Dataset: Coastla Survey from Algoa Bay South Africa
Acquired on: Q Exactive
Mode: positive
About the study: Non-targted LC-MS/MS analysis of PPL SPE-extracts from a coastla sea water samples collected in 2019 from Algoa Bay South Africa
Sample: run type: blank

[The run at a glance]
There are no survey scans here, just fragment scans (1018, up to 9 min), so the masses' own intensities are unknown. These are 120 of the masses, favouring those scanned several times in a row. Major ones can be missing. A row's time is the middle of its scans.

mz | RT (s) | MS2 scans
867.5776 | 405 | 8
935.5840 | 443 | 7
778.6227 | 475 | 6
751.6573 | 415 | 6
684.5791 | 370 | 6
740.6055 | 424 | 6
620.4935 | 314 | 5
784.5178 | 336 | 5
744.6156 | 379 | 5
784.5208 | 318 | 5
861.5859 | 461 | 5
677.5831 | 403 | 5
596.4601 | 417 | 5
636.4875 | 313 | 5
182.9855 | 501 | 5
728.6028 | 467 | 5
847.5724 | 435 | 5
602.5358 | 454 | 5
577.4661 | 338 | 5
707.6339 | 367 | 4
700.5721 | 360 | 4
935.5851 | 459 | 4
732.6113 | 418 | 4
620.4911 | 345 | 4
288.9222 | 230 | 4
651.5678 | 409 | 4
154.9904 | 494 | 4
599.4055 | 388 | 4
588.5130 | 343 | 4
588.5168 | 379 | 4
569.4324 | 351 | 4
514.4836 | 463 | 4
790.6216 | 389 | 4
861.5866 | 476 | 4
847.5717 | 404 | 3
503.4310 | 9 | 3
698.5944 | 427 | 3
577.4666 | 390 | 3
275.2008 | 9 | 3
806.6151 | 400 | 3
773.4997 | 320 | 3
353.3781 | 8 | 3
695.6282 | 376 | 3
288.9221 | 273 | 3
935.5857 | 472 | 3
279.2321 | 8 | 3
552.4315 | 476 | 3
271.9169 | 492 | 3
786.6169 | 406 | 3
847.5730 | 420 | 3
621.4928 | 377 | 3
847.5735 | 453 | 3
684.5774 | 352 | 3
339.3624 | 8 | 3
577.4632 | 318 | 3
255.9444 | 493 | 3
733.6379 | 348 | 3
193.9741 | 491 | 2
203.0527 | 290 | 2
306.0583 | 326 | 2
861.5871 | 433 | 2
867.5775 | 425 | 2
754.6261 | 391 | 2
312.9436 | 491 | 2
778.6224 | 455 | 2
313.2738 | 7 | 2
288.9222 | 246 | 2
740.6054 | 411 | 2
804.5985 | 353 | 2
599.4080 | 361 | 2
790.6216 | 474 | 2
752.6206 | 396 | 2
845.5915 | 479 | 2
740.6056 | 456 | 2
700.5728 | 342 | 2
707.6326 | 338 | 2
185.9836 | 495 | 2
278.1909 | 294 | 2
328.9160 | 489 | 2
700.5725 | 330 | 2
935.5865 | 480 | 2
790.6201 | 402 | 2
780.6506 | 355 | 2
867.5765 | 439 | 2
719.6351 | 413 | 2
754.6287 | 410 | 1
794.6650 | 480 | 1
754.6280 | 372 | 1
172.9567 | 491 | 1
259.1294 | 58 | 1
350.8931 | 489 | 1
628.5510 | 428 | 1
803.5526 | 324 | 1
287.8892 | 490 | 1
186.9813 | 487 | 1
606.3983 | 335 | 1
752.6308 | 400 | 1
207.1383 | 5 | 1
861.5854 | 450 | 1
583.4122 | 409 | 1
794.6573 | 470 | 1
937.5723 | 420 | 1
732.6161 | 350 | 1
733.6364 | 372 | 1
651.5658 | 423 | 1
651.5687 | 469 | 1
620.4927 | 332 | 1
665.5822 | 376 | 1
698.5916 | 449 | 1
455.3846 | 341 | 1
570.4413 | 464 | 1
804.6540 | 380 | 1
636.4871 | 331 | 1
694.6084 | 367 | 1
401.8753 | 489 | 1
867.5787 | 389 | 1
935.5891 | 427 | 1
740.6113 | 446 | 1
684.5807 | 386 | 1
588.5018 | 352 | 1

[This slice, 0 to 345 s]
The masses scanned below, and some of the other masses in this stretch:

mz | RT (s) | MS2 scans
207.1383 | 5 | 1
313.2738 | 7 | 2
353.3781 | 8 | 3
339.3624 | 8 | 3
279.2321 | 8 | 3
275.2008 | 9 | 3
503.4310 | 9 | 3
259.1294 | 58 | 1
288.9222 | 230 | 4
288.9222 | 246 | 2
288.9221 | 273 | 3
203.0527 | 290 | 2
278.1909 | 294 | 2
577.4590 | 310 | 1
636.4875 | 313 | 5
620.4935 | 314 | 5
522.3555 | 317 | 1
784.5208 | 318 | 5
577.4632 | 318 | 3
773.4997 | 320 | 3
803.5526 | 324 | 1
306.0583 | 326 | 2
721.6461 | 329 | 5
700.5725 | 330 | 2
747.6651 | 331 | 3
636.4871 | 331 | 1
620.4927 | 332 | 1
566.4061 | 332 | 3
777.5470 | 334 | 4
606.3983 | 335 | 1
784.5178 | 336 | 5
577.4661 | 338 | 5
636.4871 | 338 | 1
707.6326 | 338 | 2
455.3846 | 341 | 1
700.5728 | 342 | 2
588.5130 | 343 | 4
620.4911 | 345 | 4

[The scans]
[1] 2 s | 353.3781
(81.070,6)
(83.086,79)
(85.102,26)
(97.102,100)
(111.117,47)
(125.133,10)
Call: Ion C24H49O+, likely [M+H]+ of C24H48O; structure open. Likely class: Fatty Acyls.
Fragment ions:
- 81.070 = C6H9+
- 83.086 = C6H11+
- 85.102 = C6H13+
- 97.102 = C7H13+
- 111.117 = C8H15+
- 125.133 = C9H17+

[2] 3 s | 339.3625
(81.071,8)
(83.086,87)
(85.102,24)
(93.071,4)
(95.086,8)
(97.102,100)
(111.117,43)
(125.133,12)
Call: Ion C23H47O+, likely [M+H]+ of C23H46O; structure open.
Fragment ions:
- 81.071 = C6H9+
- 83.086 = C6H11+
- 85.102 = C6H13+
- 95.086 = C7H11+
- 97.102 = C7H13+
- 111.117 = C8H15+
- 125.133 = C9H17+

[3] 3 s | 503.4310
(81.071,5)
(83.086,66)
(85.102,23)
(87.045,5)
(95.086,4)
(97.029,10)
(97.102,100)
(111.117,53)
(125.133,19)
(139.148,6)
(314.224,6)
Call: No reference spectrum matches. Candidate ion formulas, none certain: C29H59O6+, score 0.81; C30H55N4O2+, score 0.12. If right, neutral C29H58O6, [M+H]+. Assuming C29H59O6+: fragments: 139.148 C10H19+, 125.133 C9H17+, 111.117 C8H15+, 97.102 C7H13+, 97.029 C5H5O2+, 95.086 C7H11+, 87.045 C4H7O2+, 85.102 C6H13+, 83.086 C6H11+, 81.071 C6H9+.

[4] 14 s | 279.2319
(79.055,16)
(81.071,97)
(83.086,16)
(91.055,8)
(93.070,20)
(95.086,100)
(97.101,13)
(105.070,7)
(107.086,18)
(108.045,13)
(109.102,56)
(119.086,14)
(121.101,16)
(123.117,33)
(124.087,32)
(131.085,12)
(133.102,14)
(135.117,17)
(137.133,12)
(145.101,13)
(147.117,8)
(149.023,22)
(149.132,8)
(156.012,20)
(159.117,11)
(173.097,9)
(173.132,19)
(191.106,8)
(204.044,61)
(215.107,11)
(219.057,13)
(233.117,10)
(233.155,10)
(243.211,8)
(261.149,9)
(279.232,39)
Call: Likely the lipid FA 18:3 (C18H30O2, [M+H]+).
Fragment ions:
- 79.055 = C6H7+
- 81.071 = C6H9+
- 83.086 = C6H11+
- 91.055 = C7H7+
- 93.070 = C7H9+
- 95.086 = C7H11+
- 97.101 = C7H13+
- 105.070 = C8H9+
- 107.086 = C8H11+
- 109.102 = C8H13+
- 119.086 = C9H11+
- 131.085 = C10H11+
- 133.102 = C10H13+
- 137.133 = C10H17+
- 145.101 = C11H13+
- 147.117 = C11H15+
- 149.132 = C11H17+
- 243.211 = C18H27+ (2 H2O lost)
- 279.232 = C18H31O2+ (precursor)

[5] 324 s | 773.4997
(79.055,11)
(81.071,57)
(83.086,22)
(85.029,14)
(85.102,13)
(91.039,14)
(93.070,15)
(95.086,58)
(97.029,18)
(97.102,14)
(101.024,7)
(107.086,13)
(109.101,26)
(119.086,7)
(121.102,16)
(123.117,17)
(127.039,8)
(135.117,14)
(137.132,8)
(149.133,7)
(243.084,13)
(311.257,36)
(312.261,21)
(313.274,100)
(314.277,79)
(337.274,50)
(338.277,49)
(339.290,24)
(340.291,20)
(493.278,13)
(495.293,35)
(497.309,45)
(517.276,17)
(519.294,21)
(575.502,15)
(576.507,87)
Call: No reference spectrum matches. Formula: undetermined. By mass alone: 149.133 C11H17+, 137.132 C10H17+, 127.039 C6H7O3+, 119.086 C9H11+, 109.101 C8H13+, 107.086 C8H11+, 101.024 C4H5O3+, 97.102 C7H13+, 97.029 C5H5O2+, 95.086 C7H11+, 93.070 C7H9+, 91.039 C3H7O3+, 85.102 C6H13+, 85.029 C4H5O2+, 83.086 C6H11+, 81.071 C6H9+, 79.055 C6H7+.

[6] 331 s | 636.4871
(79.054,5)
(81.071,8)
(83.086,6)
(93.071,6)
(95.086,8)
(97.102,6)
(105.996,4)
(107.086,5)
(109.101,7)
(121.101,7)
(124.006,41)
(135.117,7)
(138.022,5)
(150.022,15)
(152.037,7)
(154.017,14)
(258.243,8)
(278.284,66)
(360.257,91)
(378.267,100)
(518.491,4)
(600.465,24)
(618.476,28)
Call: Ion C34H70NO7S+, likely [M+H]+ of C34H69NO7S; structure open.
Fragment ions:
- 79.054 = C6H7+
- 81.071 = C6H9+
- 83.086 = C6H11+
- 93.071 = C7H9+
- 95.086 = C7H11+
- 97.102 = C7H13+
- 105.996 = C2H4NO2S+
- 107.086 = C8H11+
- 109.101 = C8H13+
- 124.006 = C2H6NO3S+
- 138.022 = C3H8NO3S+
- 150.022 = C4H8NO3S+
- 152.037 = C4H10NO3S+
- 154.017 = C3H8NO4S+
- 258.243 = C15H32NO2+
- 278.284 = C19H36N+
- 360.257 = C19H38NO3S+
- 378.267 = C19H40NO4S+
- 600.465 = C34H66NO5S+ (2 H2O lost)
- 618.476 = C34H68NO6S+ (H2O lost)

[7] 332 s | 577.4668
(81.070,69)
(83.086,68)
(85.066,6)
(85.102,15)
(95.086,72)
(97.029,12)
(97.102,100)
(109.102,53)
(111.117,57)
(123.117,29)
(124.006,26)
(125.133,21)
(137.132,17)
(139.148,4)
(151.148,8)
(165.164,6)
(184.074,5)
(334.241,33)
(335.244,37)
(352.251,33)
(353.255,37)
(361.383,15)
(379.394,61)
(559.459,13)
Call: [M+H]+ of C32H64O8; a weak lead is CC(O)CCCCCCCCCCCCCCCCCCCCCC(O)CCOC1OC(CO)C(O)C(O)C1O or something close to it. Likely class: Fatty Acyls.
Fragment ions:
- 81.070 = C6H9+
- 83.086 = C6H11+
- 85.066 = C5H9O+
- 85.102 = C6H13+
- 95.086 = C7H11+
- 97.029 = C5H5O2+
- 97.102 = C7H13+
- 109.102 = C8H13+
- 111.117 = C8H15+
- 125.133 = C9H17+
- 137.132 = C10H17+
- 139.148 = C10H19+
- 151.148 = C11H19+
- 165.164 = C12H21+
- 335.244 = C17H35O6+
- 353.255 = C17H37O7+
- 379.394 = C26H51O+
- 559.459 = C32H63O7+ (H2O lost)

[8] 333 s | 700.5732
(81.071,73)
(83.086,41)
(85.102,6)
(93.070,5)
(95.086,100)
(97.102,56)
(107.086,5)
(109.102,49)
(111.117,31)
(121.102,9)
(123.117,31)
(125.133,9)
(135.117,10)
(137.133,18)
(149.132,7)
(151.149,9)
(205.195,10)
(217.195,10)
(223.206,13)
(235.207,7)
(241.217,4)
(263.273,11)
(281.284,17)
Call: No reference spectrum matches. Candidate ion formulas, none certain: C40H78NO8+, score 0.49. By mass alone: 151.149 C11H19+, 137.133 C10H17+, 125.133 C9H17+, 111.117 C8H15+, 109.102 C8H13+, 107.086 C8H11+, 97.102 C7H13+, 95.086 C7H11+, 85.102 C6H13+, 83.086 C6H11+, 81.071 C6H9+.

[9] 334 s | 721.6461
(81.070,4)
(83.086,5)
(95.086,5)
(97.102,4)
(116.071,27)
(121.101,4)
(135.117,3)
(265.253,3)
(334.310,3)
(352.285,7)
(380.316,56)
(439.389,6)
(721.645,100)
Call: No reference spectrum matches. Candidate ion formulas, none certain: C44H85N2O5+, score 0.33. By mass alone: 116.071 C5H10NO2+, 97.102 C7H13+, 95.086 C7H11+, 83.086 C6H11+, 81.070 C6H9+.

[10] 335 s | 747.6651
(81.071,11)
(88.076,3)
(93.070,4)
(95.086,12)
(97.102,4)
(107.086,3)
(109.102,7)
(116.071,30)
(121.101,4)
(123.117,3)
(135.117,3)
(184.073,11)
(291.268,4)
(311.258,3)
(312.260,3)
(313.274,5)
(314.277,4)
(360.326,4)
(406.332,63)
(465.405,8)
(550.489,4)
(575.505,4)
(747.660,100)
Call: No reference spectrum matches. Formula: undetermined. By mass alone: 116.071 C5H10NO2+, 109.102 C8H13+, 107.086 C8H11+, 97.102 C7H13+, 95.086 C7H11+, 93.070 C7H9+, 81.071 C6H9+.

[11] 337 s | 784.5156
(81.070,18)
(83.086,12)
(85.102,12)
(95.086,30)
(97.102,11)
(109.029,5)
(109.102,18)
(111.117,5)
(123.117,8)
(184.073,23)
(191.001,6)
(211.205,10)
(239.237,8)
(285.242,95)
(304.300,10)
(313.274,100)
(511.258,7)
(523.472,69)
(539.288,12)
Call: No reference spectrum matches. Formula: undetermined. By mass alone: 109.102 C8H13+, 97.102 C7H13+, 95.086 C7H11+, 85.102 C6H13+, 83.086 C6H11+, 81.070 C6H9+.

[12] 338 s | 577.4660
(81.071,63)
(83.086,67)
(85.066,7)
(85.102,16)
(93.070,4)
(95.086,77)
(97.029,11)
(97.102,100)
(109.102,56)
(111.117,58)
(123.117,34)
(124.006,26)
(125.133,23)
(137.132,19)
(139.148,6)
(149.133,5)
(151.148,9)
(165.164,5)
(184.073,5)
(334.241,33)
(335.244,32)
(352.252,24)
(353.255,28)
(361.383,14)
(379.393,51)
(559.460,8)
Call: [M+H]+ of C32H64O8; a weak lead is CC(O)CCCCCCCCCCCCCCCCCCCCCC(O)CCOC1OC(CO)C(O)C(O)C1O or something close to it. Likely class: Fatty Acyls.
Fragment ions:
- 81.071 = C6H9+
- 83.086 = C6H11+
- 85.066 = C5H9O+
- 85.102 = C6H13+
- 93.070 = C7H9+
- 95.086 = C7H11+
- 97.029 = C5H5O2+
- 97.102 = C7H13+
- 109.102 = C8H13+
- 111.117 = C8H15+
- 125.133 = C9H17+
- 137.132 = C10H17+
- 139.148 = C10H19+
- 149.133 = C11H17+
- 151.148 = C11H19+
- 165.164 = C12H21+
- 335.244 = C17H35O6+
- 353.255 = C17H37O7+
- 379.393 = C26H51O+

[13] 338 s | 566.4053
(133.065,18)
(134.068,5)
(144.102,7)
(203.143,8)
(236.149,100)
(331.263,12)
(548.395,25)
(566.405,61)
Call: Ion formula probably C32H56NO7+.
Fragment ions:
- 133.065 = C9H9O+
- 144.102 = C7H14NO2+
- 203.143 = C14H19O+
- 236.149 = C10H22NO5+
- 331.263 = C22H35O2+
- 548.395 = C32H54NO6+ (H2O lost)
- 566.405 = C32H56NO7+ (precursor)

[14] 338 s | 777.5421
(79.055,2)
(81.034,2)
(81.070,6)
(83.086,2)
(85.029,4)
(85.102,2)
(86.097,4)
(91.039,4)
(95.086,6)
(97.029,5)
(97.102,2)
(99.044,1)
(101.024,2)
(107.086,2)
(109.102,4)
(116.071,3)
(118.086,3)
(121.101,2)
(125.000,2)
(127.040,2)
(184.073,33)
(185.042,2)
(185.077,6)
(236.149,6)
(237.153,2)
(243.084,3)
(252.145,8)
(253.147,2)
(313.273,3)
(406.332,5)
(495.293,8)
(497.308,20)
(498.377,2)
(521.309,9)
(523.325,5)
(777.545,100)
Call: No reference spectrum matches. Formula: undetermined. By mass alone: 118.086 C5H12NO2+, 116.071 C5H10NO2+, 109.102 C8H13+, 101.024 C4H5O3+, 97.102 C7H13+, 97.029 C5H5O2+, 95.086 C7H11+, 91.039 C3H7O3+, 86.097 C5H12N+, 85.029 C4H5O2+, 83.086 C6H11+, 81.070 C6H9+, 81.034 C5H5O+, 79.055 C6H7+.

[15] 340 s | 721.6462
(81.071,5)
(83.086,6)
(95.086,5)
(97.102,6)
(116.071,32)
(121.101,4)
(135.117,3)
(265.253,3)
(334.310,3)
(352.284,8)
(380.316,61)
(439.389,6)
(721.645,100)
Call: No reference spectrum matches. Candidate ion formulas, none certain: C44H85N2O5+, score 0.28. By mass alone: 116.071 C5H10NO2+, 97.102 C7H13+, 95.086 C7H11+, 83.086 C6H11+, 81.071 C6H9+.

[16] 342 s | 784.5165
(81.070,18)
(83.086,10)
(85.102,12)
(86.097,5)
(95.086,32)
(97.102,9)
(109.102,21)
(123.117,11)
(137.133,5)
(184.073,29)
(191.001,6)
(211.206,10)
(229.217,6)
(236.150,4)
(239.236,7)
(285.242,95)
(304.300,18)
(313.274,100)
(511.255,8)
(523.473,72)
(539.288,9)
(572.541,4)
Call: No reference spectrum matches. Formula: undetermined. By mass alone: 109.102 C8H13+, 97.102 C7H13+, 95.086 C7H11+, 85.102 C6H13+, 83.086 C6H11+, 81.070 C6H9+.

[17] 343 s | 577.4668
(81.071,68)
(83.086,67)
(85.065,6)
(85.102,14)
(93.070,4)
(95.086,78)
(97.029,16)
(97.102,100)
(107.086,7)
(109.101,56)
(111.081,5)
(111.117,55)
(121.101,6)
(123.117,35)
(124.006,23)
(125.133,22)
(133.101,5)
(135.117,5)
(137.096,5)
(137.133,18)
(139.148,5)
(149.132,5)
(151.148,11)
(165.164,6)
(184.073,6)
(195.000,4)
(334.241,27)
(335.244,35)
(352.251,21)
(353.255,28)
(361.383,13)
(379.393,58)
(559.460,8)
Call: [M+H]+ of C32H64O8; a weak lead is CC(O)CCCCCCCCCCCCCCCCCCCCCC(O)CCOC1OC(CO)C(O)C(O)C1O or something close to it. Likely class: Fatty Acyls.
Fragment ions:
- 81.071 = C6H9+
- 83.086 = C6H11+
- 85.065 = C5H9O+
- 85.102 = C6H13+
- 93.070 = C7H9+
- 95.086 = C7H11+
- 97.029 = C5H5O2+
- 97.102 = C7H13+
- 107.086 = C8H11+
- 109.101 = C8H13+
- 111.081 = C7H11O+
- 111.117 = C8H15+
- 125.133 = C9H17+
- 133.101 = C10H13+
- 137.096 = C9H13O+
- 137.133 = C10H17+
- 139.148 = C10H19+
- 149.132 = C11H17+
- 151.148 = C11H19+
- 165.164 = C12H21+
- 335.244 = C17H35O6+
- 353.255 = C17H37O7+
- 379.393 = C26H51O+
- 559.460 = C32H63O7+ (H2O lost)

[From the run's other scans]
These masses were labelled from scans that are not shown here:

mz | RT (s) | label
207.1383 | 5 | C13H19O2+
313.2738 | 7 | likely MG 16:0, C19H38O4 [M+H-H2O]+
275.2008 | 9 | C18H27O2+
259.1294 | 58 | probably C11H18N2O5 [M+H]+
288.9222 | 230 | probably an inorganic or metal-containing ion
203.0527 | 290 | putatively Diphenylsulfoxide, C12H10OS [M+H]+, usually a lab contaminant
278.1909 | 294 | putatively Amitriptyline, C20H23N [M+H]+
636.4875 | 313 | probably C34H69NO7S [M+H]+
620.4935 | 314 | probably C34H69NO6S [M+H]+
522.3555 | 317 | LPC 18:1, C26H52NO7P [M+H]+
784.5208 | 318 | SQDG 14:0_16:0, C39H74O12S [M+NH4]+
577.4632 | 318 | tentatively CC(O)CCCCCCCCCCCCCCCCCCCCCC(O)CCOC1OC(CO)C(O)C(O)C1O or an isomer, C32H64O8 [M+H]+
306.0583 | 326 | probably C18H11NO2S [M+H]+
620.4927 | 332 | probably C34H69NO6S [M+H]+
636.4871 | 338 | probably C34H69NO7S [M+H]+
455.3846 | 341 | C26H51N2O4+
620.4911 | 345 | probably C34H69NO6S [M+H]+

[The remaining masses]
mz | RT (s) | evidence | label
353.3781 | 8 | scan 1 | probably C24H48O [M+H]+
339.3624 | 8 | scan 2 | probably C23H46O [M+H]+
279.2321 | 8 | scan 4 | likely FA 18:3, C18H30O2 [M+H]+
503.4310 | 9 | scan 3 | no label
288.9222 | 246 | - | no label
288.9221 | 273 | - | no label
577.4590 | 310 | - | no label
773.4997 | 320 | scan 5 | no label
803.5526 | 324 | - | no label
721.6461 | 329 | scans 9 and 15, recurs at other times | no label (perhaps background, or a peak's tail)
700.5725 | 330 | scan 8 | no label
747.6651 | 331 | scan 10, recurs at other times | no label (perhaps background, or a peak's tail)
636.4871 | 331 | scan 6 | probably C34H69NO7S [M+H]+
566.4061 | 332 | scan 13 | tentatively C32H56NO7+
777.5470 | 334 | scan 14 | no label
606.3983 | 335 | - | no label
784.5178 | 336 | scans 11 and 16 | no label
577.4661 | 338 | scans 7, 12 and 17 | tentatively CC(O)CCCCCCCCCCCCCCCCCCCCCC(O)CCOC1OC(CO)C(O)C(O)C1O or an isomer, C32H64O8 [M+H]+
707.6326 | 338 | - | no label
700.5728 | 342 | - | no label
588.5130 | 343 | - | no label